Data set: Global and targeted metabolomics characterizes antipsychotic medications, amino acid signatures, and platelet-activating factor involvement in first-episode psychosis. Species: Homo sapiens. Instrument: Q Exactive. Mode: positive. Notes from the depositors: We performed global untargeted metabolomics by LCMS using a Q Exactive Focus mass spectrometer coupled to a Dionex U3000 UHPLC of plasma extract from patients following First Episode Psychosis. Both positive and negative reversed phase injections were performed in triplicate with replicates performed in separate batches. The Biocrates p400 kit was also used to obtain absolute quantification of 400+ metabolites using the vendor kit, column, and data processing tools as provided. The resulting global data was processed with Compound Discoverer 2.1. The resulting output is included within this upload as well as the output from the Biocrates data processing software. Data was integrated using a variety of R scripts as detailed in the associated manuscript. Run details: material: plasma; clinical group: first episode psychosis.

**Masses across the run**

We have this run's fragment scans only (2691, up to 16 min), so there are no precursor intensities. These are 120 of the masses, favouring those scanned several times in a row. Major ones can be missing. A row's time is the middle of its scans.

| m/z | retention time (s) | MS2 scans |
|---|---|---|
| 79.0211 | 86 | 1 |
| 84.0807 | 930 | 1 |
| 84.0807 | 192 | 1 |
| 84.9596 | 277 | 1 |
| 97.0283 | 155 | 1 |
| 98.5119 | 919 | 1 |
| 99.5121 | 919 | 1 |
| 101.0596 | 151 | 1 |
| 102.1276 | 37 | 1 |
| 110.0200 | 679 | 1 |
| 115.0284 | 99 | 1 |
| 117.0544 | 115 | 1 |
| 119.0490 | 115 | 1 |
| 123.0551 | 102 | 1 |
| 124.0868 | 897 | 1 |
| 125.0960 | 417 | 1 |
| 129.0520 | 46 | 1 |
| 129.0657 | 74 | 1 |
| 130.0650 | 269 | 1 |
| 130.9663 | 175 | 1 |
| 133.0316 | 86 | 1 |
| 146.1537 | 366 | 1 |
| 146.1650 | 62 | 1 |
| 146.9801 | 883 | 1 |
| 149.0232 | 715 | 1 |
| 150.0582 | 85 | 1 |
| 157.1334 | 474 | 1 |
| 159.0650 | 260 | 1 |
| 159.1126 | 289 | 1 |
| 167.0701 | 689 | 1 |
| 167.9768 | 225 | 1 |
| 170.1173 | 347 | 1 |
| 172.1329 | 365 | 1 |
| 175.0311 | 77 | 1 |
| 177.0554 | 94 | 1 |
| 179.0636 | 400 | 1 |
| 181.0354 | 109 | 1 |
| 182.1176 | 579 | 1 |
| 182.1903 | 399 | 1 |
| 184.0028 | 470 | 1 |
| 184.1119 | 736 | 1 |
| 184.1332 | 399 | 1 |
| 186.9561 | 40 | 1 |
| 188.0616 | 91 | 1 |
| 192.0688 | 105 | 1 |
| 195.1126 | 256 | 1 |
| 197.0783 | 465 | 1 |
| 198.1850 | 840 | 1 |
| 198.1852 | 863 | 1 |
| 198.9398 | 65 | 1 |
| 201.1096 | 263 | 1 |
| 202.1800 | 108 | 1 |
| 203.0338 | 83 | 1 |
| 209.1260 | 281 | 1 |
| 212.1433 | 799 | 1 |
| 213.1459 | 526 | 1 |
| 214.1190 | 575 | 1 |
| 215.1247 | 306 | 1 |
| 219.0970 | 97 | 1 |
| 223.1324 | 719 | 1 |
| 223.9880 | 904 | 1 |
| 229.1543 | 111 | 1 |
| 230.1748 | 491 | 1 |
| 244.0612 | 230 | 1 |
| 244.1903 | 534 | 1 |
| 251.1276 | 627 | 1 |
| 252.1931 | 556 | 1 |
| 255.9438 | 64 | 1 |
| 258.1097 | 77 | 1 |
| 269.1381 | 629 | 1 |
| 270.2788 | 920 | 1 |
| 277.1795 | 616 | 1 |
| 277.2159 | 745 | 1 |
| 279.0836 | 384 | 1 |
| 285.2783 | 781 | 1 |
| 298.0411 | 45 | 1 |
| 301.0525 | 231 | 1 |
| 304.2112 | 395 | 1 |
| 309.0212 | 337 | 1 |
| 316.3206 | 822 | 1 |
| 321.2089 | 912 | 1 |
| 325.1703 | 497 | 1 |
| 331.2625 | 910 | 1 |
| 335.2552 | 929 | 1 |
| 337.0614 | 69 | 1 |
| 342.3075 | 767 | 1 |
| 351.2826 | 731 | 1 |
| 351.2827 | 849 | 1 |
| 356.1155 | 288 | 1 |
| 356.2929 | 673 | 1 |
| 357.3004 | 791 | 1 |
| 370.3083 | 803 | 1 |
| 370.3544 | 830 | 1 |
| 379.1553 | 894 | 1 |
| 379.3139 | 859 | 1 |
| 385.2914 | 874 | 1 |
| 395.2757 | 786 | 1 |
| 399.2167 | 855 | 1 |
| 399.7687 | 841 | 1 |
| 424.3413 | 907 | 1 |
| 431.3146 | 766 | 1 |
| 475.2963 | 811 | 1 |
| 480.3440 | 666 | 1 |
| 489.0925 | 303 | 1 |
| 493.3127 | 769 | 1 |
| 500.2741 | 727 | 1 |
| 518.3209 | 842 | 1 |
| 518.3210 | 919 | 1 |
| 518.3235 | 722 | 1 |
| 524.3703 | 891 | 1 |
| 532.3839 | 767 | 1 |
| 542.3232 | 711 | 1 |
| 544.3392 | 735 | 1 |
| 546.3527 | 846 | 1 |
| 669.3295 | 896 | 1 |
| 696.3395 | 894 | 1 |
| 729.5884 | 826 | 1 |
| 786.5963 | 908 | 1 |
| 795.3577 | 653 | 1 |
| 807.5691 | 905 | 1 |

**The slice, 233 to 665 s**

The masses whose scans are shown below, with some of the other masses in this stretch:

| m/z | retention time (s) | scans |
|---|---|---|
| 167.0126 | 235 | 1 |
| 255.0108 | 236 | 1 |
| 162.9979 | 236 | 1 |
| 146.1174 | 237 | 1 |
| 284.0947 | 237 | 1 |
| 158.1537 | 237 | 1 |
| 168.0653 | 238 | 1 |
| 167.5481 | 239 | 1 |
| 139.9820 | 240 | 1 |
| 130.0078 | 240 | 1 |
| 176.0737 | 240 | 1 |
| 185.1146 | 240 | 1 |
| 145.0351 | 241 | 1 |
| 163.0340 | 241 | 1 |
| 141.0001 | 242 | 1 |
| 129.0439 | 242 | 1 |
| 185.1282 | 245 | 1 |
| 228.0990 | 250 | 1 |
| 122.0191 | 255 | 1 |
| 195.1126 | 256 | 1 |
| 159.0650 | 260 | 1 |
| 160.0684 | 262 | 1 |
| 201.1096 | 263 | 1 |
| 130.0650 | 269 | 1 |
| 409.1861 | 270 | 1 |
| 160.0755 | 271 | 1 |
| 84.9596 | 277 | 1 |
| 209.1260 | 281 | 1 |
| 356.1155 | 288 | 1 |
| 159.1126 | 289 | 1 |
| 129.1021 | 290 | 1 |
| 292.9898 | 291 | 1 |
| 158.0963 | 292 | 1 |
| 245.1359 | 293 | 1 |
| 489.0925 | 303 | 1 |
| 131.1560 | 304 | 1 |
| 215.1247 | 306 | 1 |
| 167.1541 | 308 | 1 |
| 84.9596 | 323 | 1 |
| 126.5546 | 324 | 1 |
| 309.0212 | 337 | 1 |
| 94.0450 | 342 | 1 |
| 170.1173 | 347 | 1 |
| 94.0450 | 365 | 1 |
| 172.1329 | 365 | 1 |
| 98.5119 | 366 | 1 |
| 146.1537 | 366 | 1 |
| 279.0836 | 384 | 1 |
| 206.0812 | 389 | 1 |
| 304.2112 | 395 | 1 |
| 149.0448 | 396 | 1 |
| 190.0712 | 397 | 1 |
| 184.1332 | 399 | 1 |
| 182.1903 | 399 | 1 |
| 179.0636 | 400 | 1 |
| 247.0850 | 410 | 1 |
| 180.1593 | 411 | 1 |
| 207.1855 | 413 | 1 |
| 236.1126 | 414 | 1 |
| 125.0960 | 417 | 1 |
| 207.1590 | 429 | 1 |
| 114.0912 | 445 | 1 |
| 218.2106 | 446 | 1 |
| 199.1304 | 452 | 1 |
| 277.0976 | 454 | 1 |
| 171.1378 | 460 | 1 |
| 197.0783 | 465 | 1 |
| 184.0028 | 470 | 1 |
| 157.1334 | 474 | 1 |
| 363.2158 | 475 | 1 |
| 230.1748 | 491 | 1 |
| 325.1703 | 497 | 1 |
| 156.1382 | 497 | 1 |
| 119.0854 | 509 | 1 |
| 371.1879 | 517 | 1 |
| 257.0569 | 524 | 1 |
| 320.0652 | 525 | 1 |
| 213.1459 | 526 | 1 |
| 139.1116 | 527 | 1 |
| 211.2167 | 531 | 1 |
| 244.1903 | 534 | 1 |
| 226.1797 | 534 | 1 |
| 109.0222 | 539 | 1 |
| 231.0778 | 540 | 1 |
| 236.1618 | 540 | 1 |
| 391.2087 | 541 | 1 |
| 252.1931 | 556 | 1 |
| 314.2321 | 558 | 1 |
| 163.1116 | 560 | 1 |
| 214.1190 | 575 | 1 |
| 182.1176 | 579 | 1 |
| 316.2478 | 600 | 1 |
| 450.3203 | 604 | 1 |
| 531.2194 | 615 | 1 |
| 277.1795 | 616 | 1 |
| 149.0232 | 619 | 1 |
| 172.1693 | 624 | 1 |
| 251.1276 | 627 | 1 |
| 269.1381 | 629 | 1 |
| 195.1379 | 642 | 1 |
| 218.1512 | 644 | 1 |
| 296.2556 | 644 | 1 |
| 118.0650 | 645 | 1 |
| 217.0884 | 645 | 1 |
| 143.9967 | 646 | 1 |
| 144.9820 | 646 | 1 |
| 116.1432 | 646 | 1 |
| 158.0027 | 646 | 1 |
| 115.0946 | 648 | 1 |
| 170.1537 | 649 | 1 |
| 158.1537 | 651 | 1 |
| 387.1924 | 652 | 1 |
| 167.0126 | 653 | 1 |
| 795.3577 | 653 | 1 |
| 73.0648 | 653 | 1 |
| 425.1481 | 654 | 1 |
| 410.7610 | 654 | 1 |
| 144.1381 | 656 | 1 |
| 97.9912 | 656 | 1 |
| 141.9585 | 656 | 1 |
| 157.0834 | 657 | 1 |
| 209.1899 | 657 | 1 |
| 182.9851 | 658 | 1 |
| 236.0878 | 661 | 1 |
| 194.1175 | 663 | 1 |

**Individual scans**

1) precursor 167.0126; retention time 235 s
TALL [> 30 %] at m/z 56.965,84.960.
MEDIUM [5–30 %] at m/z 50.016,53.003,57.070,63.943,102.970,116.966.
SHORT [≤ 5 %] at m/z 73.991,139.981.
Likely inorganic or metal-containing ion.

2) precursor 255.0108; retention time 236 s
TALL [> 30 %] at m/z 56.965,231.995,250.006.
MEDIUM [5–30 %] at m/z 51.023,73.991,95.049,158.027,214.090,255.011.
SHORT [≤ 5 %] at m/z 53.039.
Small ions: 51.023 C4H3+.

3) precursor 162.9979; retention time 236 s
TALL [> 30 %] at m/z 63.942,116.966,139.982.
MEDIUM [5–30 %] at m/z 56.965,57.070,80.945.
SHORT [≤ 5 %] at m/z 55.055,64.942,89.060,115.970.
Likely inorganic or metal-containing ion.

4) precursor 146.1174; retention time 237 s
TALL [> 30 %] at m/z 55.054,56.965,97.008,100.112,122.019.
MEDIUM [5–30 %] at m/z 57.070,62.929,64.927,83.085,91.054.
Ion formula C7H16NO2+; adduct and structure open. Much of the strong signal is not assigned to this ion.

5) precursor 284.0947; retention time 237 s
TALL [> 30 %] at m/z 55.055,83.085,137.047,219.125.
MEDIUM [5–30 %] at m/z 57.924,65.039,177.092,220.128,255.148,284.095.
Tentative formulas, best first: C13H18NO4S+, score 0.83. The first would be C13H17NO4S as [M+H]+. Assuming C13H18NO4S+: peaks explained: 83.085 C6H11+, 65.039 C5H5+, 55.055 C4H7+.

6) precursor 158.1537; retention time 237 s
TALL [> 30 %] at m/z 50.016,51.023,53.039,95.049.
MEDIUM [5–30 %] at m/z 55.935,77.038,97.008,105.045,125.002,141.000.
Tentative composition C9H20NO+. This spectrum alone may not be enough to confirm it. Much of the strong signal is not assigned to this ion.

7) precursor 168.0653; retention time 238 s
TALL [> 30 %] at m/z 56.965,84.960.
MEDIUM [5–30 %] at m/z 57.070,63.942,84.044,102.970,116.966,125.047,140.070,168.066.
Tentative composition C8H10NO3+. This spectrum alone may not be enough to confirm it. Much of the strong signal is not assigned to this ion.

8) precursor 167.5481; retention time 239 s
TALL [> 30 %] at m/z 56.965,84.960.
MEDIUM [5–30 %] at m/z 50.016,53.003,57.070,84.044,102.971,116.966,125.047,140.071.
Likely inorganic or metal-containing ion.

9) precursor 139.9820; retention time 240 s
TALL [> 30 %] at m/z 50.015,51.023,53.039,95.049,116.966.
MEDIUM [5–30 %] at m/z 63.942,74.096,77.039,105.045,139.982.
No annotation.

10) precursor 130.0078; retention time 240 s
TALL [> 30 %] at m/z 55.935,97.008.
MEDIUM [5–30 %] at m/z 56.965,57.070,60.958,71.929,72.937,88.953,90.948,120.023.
Likely inorganic or metal-containing ion.

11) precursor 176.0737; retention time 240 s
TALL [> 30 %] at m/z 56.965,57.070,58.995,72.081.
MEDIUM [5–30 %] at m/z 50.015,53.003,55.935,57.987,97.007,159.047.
Tentative composition C7H14NO2S+.
Peak formulas, by exact mass: m/z 159.047 C7H11O2S+ loss of NH3; m/z 72.081 C4H10N+; m/z 58.995 C2H3S+; m/z 57.070 C4H9+; m/z 53.003 C3HO+; m/z 50.015 C4H2+•

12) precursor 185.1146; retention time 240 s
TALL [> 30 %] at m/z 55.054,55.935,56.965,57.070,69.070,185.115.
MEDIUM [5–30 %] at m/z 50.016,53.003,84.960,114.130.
Tentative formulas, best first: C8H18NaO3+, score 0.10. Small ions: 57.070 C4H9+.

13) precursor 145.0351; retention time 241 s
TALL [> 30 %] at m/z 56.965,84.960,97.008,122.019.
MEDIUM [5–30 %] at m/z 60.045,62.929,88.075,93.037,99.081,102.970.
No confident match or formula.

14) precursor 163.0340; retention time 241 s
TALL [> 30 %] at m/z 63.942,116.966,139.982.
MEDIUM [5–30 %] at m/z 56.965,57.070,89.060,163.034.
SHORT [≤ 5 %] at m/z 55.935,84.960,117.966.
Likely inorganic or metal-containing ion.

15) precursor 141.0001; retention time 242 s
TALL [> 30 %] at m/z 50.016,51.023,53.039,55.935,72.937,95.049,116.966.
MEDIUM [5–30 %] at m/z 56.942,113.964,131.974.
Ion formula C6H5O2S+; adduct and structure open. Possibly formed in the source. Much of the strong signal is not assigned to this ion.

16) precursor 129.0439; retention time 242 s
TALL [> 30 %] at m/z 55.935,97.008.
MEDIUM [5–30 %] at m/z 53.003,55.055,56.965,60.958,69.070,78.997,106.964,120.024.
Small ions: 55.055 C4H7+.

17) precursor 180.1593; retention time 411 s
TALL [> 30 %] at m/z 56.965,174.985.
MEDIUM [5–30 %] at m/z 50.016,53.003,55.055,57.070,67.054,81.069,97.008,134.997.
Tentative composition C8H22NO3+. This ion alone may not settle the call. Much of the strong signal is not assigned to this ion.

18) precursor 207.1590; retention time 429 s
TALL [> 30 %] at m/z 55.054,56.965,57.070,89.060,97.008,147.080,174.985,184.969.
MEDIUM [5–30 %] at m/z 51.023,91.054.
C10H23O4+; most likely C10H22O4 as [M+H]+. No structure assigned.
Possible structures for C10H22O4 [M+H]+ (probability): Triethylene glycol monobutyl ether, CCCCOCCOCCOCCO, p=38%; 2-[2-[2-(2-methylpropoxy)ethoxy]ethoxy]ethanol, CC(C)COCCOCCOCCO, p=11%; 6-[2-(2-hydroxyethoxy)ethoxy]hexan-1-ol, OCCCCCCOCCOCCO (in silico), p=3%; something else, p=48%
Peak formulas, by exact mass: m/z 91.054 C7H7+; m/z 89.060 C4H9O2+; m/z 57.070 C4H9+; m/z 55.054 C4H7+; m/z 51.023 C4H3+

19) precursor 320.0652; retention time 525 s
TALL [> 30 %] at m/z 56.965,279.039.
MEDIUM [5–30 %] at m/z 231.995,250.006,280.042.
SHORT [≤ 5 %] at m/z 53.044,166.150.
Tentative composition C18H11FN3S+.
Peak formulas, by exact mass: m/z 279.039 C16H8FN2S+ loss of C2H3N

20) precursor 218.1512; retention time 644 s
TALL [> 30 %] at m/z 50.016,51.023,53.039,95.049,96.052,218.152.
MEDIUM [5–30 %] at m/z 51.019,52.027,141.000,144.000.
Small ions: 95.049 C6H7O+, 53.039 C4H5+, 51.023 C4H3+.

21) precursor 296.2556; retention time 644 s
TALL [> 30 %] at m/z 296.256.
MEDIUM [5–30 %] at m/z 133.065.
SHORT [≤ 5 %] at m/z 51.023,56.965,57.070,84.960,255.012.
Ion formula C16H35NNaO2+; adduct and structure open. This ion alone may not settle the call.

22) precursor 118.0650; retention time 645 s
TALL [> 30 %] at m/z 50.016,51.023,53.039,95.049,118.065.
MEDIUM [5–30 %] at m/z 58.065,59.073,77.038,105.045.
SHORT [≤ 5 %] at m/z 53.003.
Ion formula C8H8N+; adduct and structure open.
Peak formulas, by exact mass: m/z 118.065 C8H8N+ (precursor); m/z 77.038 C6H5+ loss of C2H3N; m/z 53.039 C4H5+ loss of C4H3N; m/z 51.023 C4H3+ loss of C4H5N; m/z 50.016 C4H2+•

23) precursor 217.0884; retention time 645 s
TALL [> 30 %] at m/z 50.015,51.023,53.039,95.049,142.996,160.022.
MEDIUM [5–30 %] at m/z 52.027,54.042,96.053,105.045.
Small ions: 95.049 C6H7O+, 53.039 C4H5+, 51.023 C4H3+.

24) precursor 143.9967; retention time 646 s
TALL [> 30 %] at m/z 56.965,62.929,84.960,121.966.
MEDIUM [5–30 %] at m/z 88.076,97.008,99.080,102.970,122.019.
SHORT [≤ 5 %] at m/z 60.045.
Likely inorganic or metal-containing ion.

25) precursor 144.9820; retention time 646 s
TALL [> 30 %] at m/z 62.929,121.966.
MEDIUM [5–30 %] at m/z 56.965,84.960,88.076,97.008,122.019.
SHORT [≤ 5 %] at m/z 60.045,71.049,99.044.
Likely inorganic or metal-containing ion. A better scan would help confirm this.

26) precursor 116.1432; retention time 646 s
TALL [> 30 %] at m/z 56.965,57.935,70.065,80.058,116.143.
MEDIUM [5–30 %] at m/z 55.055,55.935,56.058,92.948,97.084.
Tentative composition C7H18N+. A better scan would help confirm this.

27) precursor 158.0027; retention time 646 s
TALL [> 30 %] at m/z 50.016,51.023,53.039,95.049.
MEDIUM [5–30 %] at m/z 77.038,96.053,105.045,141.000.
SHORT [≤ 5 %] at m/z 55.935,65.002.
No confident match or formula.

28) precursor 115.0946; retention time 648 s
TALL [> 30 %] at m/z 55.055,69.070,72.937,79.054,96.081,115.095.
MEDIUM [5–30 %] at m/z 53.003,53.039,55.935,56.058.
[M+H]+ of C6H11NO; best candidate, uncertain: Caprolactam, OC1=NCCCCC1. What was isolated is the M+1 isotope of that ion.

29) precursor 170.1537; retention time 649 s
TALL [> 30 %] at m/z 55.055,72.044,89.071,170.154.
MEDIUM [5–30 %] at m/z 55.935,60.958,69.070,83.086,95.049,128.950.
C10H20NO+; most likely C10H19NO as [M+H]+. No structure assigned.
Peak formulas, by exact mass: m/z 170.154 C10H20NO+ (precursor); m/z 83.086 C6H11+ loss of C4H9NO; m/z 72.044 C3H6NO+ loss of C7H14; m/z 69.070 C5H9+; m/z 55.055 C4H7+

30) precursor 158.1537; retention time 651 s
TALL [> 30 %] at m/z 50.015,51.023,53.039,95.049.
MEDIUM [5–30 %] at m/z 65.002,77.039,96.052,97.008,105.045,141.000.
Tentative composition C9H20NO+. This spectrum alone may not be enough to confirm it.

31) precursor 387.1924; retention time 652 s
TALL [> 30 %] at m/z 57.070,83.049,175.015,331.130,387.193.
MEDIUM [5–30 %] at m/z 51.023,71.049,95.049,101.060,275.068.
Tentative composition C21H27N2O5+.
Peak formulas, by exact mass: m/z 387.193 C21H27N2O5+ (precursor); m/z 101.060 C5H9O2+; m/z 95.049 C6H7O+; m/z 83.049 C5H7O+; m/z 71.049 C4H7O+; m/z 57.070 C4H9+; m/z 51.023 C4H3+

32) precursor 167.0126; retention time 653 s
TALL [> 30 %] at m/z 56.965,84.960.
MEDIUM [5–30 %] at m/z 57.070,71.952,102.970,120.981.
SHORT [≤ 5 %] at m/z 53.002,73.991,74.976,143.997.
Likely inorganic or metal-containing ion.

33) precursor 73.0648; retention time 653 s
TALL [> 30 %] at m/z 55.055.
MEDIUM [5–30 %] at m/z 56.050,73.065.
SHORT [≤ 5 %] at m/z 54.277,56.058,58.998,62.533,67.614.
C4H9O+; most likely C4H8O as [M+H]+. No structure assigned.
Possible structures for C4H8O [M+H]+ (probability): Butanone, CCC(C)=O, p=24%; 2-methylpropanal, CC(C)C=O, p=9%; 3-Buten-1-ol, C=CCCO, p=7%; Cyclobutanol, OC1CCC1, p=5%; something else, p=55%
Peak formulas, by exact mass: m/z 73.065 C4H9O+ (precursor); m/z 55.055 C4H7+ loss of H2O

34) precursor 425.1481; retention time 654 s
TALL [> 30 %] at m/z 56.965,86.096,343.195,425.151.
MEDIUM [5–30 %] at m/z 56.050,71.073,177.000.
Small ions: 86.096 C5H12N+, 56.050 C3H6N+.

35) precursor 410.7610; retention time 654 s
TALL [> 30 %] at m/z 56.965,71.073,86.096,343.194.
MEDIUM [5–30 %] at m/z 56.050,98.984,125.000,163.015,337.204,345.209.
Small ions: 86.096 C5H12N+, 56.050 C3H6N+.

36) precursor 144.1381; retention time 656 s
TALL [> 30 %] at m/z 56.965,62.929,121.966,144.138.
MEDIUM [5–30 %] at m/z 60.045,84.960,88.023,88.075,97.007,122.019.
C8H18NO+; most likely C8H17NO as [M+H]+. No structure assigned. Much of the strong signal is not assigned to this ion.

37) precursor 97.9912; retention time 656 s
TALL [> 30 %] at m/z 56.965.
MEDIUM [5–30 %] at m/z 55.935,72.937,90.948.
Likely inorganic or metal-containing ion.

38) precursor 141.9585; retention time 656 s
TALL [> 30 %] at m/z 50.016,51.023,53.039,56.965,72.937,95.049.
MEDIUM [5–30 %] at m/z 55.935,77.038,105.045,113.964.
Probably not a sample metabolite as such: iron adduct ion, FeC3H4NO2+.

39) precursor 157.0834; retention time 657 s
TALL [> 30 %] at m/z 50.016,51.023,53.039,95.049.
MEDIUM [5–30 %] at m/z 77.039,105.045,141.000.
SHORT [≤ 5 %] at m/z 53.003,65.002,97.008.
Tentative formulas, best first: C6H14NaO3+, score 0.11.

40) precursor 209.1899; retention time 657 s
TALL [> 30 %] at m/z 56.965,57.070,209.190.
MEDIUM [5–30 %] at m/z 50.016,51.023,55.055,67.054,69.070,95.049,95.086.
C14H25O+; most likely C14H24O as [M+H]+. No structure assigned.
Peak formulas, by exact mass: m/z 209.190 C14H25O+ (precursor); m/z 95.086 C7H11+; m/z 95.049 C6H7O+; m/z 69.070 C5H9+; m/z 67.054 C5H7+; m/z 57.070 C4H9+; m/z 55.055 C4H7+; m/z 51.023 C4H3+; m/z 50.016 C4H2+•

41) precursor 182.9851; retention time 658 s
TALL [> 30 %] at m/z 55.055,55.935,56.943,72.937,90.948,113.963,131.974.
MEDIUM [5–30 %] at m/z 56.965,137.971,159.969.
Likely inorganic or metal-containing ion.

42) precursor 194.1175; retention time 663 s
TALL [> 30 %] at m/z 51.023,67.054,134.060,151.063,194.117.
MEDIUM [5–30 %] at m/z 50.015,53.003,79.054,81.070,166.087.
Ion formula C11H16NO2+; adduct and structure open.
Possible structures for C11H15NO2 [M+H]+ (probability): Ethyl 4-(dimethylamino)benzoate, CCOC(=O)c1ccc(N(C)C)cc1, p=12%; something else, p=88%
Peak formulas, by exact mass: m/z 194.117 C11H16NO2+ (precursor); m/z 166.087 C9H12NO2+ loss of C2H4; m/z 151.063 C8H9NO2+•; m/z 134.060 C8H8NO+ loss of C3H8O; m/z 81.070 C6H9+; m/z 79.054 C6H7+; m/z 67.054 C5H7+; m/z 53.003 C3HO+; m/z 51.023 C4H3+; m/z 50.015 C4H2+•

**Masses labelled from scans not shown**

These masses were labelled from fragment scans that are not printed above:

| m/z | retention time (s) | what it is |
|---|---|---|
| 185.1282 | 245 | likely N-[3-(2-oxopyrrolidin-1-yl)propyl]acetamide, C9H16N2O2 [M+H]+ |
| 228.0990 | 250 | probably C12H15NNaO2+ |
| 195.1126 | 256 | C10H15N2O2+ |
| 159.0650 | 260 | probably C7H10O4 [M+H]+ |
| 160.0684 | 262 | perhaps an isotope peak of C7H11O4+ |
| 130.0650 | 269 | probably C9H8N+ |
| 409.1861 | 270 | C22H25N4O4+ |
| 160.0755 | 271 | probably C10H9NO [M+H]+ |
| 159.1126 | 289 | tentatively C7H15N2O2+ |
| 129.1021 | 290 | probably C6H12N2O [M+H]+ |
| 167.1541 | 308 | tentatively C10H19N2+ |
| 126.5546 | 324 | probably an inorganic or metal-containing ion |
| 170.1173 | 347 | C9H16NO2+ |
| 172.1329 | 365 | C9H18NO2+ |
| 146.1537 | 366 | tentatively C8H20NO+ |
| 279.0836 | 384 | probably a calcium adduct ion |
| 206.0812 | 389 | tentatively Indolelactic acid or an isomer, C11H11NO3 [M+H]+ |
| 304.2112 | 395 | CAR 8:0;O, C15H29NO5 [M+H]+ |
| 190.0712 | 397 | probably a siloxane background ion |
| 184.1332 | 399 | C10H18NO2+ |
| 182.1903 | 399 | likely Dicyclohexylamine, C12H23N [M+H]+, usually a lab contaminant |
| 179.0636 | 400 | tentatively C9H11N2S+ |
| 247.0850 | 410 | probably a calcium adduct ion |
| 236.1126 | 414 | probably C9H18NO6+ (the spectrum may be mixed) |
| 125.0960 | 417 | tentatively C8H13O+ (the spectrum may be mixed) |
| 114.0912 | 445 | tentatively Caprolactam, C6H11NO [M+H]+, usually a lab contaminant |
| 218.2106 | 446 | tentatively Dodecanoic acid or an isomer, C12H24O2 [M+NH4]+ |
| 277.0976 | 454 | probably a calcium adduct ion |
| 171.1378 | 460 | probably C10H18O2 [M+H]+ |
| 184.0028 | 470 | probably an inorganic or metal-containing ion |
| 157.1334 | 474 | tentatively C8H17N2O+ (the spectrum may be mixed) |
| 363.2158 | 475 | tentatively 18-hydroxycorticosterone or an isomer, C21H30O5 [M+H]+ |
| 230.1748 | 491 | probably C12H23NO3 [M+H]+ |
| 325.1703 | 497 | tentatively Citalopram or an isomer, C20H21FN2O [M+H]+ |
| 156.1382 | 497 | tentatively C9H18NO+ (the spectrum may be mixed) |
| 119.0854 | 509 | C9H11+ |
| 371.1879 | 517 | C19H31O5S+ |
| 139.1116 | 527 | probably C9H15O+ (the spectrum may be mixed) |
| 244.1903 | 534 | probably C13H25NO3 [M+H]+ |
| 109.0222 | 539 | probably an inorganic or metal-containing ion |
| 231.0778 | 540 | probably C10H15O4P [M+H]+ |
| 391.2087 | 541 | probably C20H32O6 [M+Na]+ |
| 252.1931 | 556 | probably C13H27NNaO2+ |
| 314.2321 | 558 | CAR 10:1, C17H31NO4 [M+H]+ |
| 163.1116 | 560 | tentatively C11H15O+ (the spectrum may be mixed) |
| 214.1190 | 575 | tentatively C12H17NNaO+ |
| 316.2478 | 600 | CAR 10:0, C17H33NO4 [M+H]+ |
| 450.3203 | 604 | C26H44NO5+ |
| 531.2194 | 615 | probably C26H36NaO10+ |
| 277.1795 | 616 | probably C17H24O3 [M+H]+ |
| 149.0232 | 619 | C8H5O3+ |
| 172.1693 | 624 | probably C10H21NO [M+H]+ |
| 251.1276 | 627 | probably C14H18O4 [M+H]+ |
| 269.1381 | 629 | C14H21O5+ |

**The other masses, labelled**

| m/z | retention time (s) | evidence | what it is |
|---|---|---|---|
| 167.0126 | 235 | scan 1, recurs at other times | probably an inorganic or metal-containing ion (perhaps background, or a peak's tail) |
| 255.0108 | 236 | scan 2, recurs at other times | unknown (perhaps background, or a peak's tail) |
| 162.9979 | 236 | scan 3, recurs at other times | probably an inorganic or metal-containing ion (perhaps background, or a peak's tail) |
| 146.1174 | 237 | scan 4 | probably C7H16NO2+ (the spectrum may be mixed) |
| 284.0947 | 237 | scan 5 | unknown |
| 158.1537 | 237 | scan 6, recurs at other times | tentatively C9H20NO+ (the spectrum may be mixed) (perhaps background, or a peak's tail) |
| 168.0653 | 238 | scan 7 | tentatively C8H10NO3+ (the spectrum may be mixed) |
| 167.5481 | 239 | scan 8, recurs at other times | probably an inorganic or metal-containing ion (perhaps background, or a peak's tail) |
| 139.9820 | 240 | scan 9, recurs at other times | unknown (perhaps background, or a peak's tail) |
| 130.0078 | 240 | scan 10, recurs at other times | probably an inorganic or metal-containing ion (perhaps background, or a peak's tail) |
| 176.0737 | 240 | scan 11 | tentatively C7H14NO2S+ |
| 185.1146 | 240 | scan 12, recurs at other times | unknown (perhaps background, or a peak's tail) |
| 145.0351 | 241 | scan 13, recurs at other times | unknown (perhaps background, or a peak's tail) |
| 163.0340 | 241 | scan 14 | probably an inorganic or metal-containing ion |
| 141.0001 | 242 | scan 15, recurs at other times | probably C6H5O2S+ (the spectrum may be mixed) (perhaps background, or a peak's tail) |
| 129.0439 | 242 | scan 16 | unknown |
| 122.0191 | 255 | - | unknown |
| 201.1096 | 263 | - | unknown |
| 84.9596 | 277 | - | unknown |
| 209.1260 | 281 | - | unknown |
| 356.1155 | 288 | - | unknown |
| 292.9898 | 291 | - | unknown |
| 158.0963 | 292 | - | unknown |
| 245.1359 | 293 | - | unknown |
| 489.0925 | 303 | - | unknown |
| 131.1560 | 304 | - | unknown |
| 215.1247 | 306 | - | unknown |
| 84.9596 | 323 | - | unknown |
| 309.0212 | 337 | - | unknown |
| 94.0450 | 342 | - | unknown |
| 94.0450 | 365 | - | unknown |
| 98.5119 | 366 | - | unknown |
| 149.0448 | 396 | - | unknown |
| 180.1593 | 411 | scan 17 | tentatively C8H22NO3+ (the spectrum may be mixed) |
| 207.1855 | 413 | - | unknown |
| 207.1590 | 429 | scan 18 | probably C10H22O4 [M+H]+ |
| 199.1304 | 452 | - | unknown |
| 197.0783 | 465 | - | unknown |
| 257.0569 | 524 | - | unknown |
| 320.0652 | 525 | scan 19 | tentatively C18H11FN3S+ |
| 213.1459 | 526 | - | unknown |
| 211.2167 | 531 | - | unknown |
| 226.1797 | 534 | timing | probably [M+H-H2O]+ of the molecule that gives 244.1903 (C13H25NO3) |
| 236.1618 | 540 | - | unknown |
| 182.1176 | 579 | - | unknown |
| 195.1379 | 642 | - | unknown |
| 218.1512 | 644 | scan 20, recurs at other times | unknown (perhaps background, or a peak's tail) |
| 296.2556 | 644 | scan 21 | probably C16H35NNaO2+ |
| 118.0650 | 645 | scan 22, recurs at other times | C8H8N+ (perhaps background, or a peak's tail) |
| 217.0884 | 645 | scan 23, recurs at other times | unknown (perhaps background, or a peak's tail) |
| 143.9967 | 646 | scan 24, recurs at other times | probably an inorganic or metal-containing ion (perhaps background, or a peak's tail) |
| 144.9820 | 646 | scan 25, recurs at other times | probably an inorganic or metal-containing ion (perhaps background, or a peak's tail) |
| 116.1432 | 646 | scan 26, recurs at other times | tentatively C7H18N+ (perhaps background, or a peak's tail) |
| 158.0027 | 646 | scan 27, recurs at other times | unknown (perhaps background, or a peak's tail) |
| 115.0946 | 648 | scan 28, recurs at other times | perhaps an isotope peak of C6H12NO+ (perhaps background, or a peak's tail) |
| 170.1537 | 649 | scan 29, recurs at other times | probably C10H19NO [M+H]+ (perhaps background, or a peak's tail) |
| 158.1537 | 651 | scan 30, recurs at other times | tentatively C9H20NO+ (perhaps background, or a peak's tail) |
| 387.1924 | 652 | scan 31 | tentatively C21H27N2O5+ |
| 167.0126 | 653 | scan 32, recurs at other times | probably an inorganic or metal-containing ion (perhaps background, or a peak's tail) |
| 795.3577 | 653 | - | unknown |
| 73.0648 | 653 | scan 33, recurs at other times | probably C4H8O [M+H]+ (perhaps background, or a peak's tail) |
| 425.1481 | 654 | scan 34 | unknown |
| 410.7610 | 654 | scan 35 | unknown |
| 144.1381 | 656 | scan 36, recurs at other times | probably C8H17NO [M+H]+ (the spectrum may be mixed) (perhaps background, or a peak's tail) |
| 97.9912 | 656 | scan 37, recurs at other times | probably an inorganic or metal-containing ion (perhaps background, or a peak's tail) |
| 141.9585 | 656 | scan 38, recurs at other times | probably an iron adduct ion (perhaps background, or a peak's tail) |
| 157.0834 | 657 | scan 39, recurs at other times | unknown (perhaps background, or a peak's tail) |
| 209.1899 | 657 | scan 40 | probably C14H24O [M+H]+ |
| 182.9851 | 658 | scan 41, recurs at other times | probably an inorganic or metal-containing ion (perhaps background, or a peak's tail) |
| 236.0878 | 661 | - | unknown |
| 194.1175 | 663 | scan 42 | C11H16NO2+ |

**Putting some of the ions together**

- At 534 s, 2 masses probably come from one molecule, C13H25NO3: 244.1903 [M+H]+ and 226.1797 [M+H-H2O]+.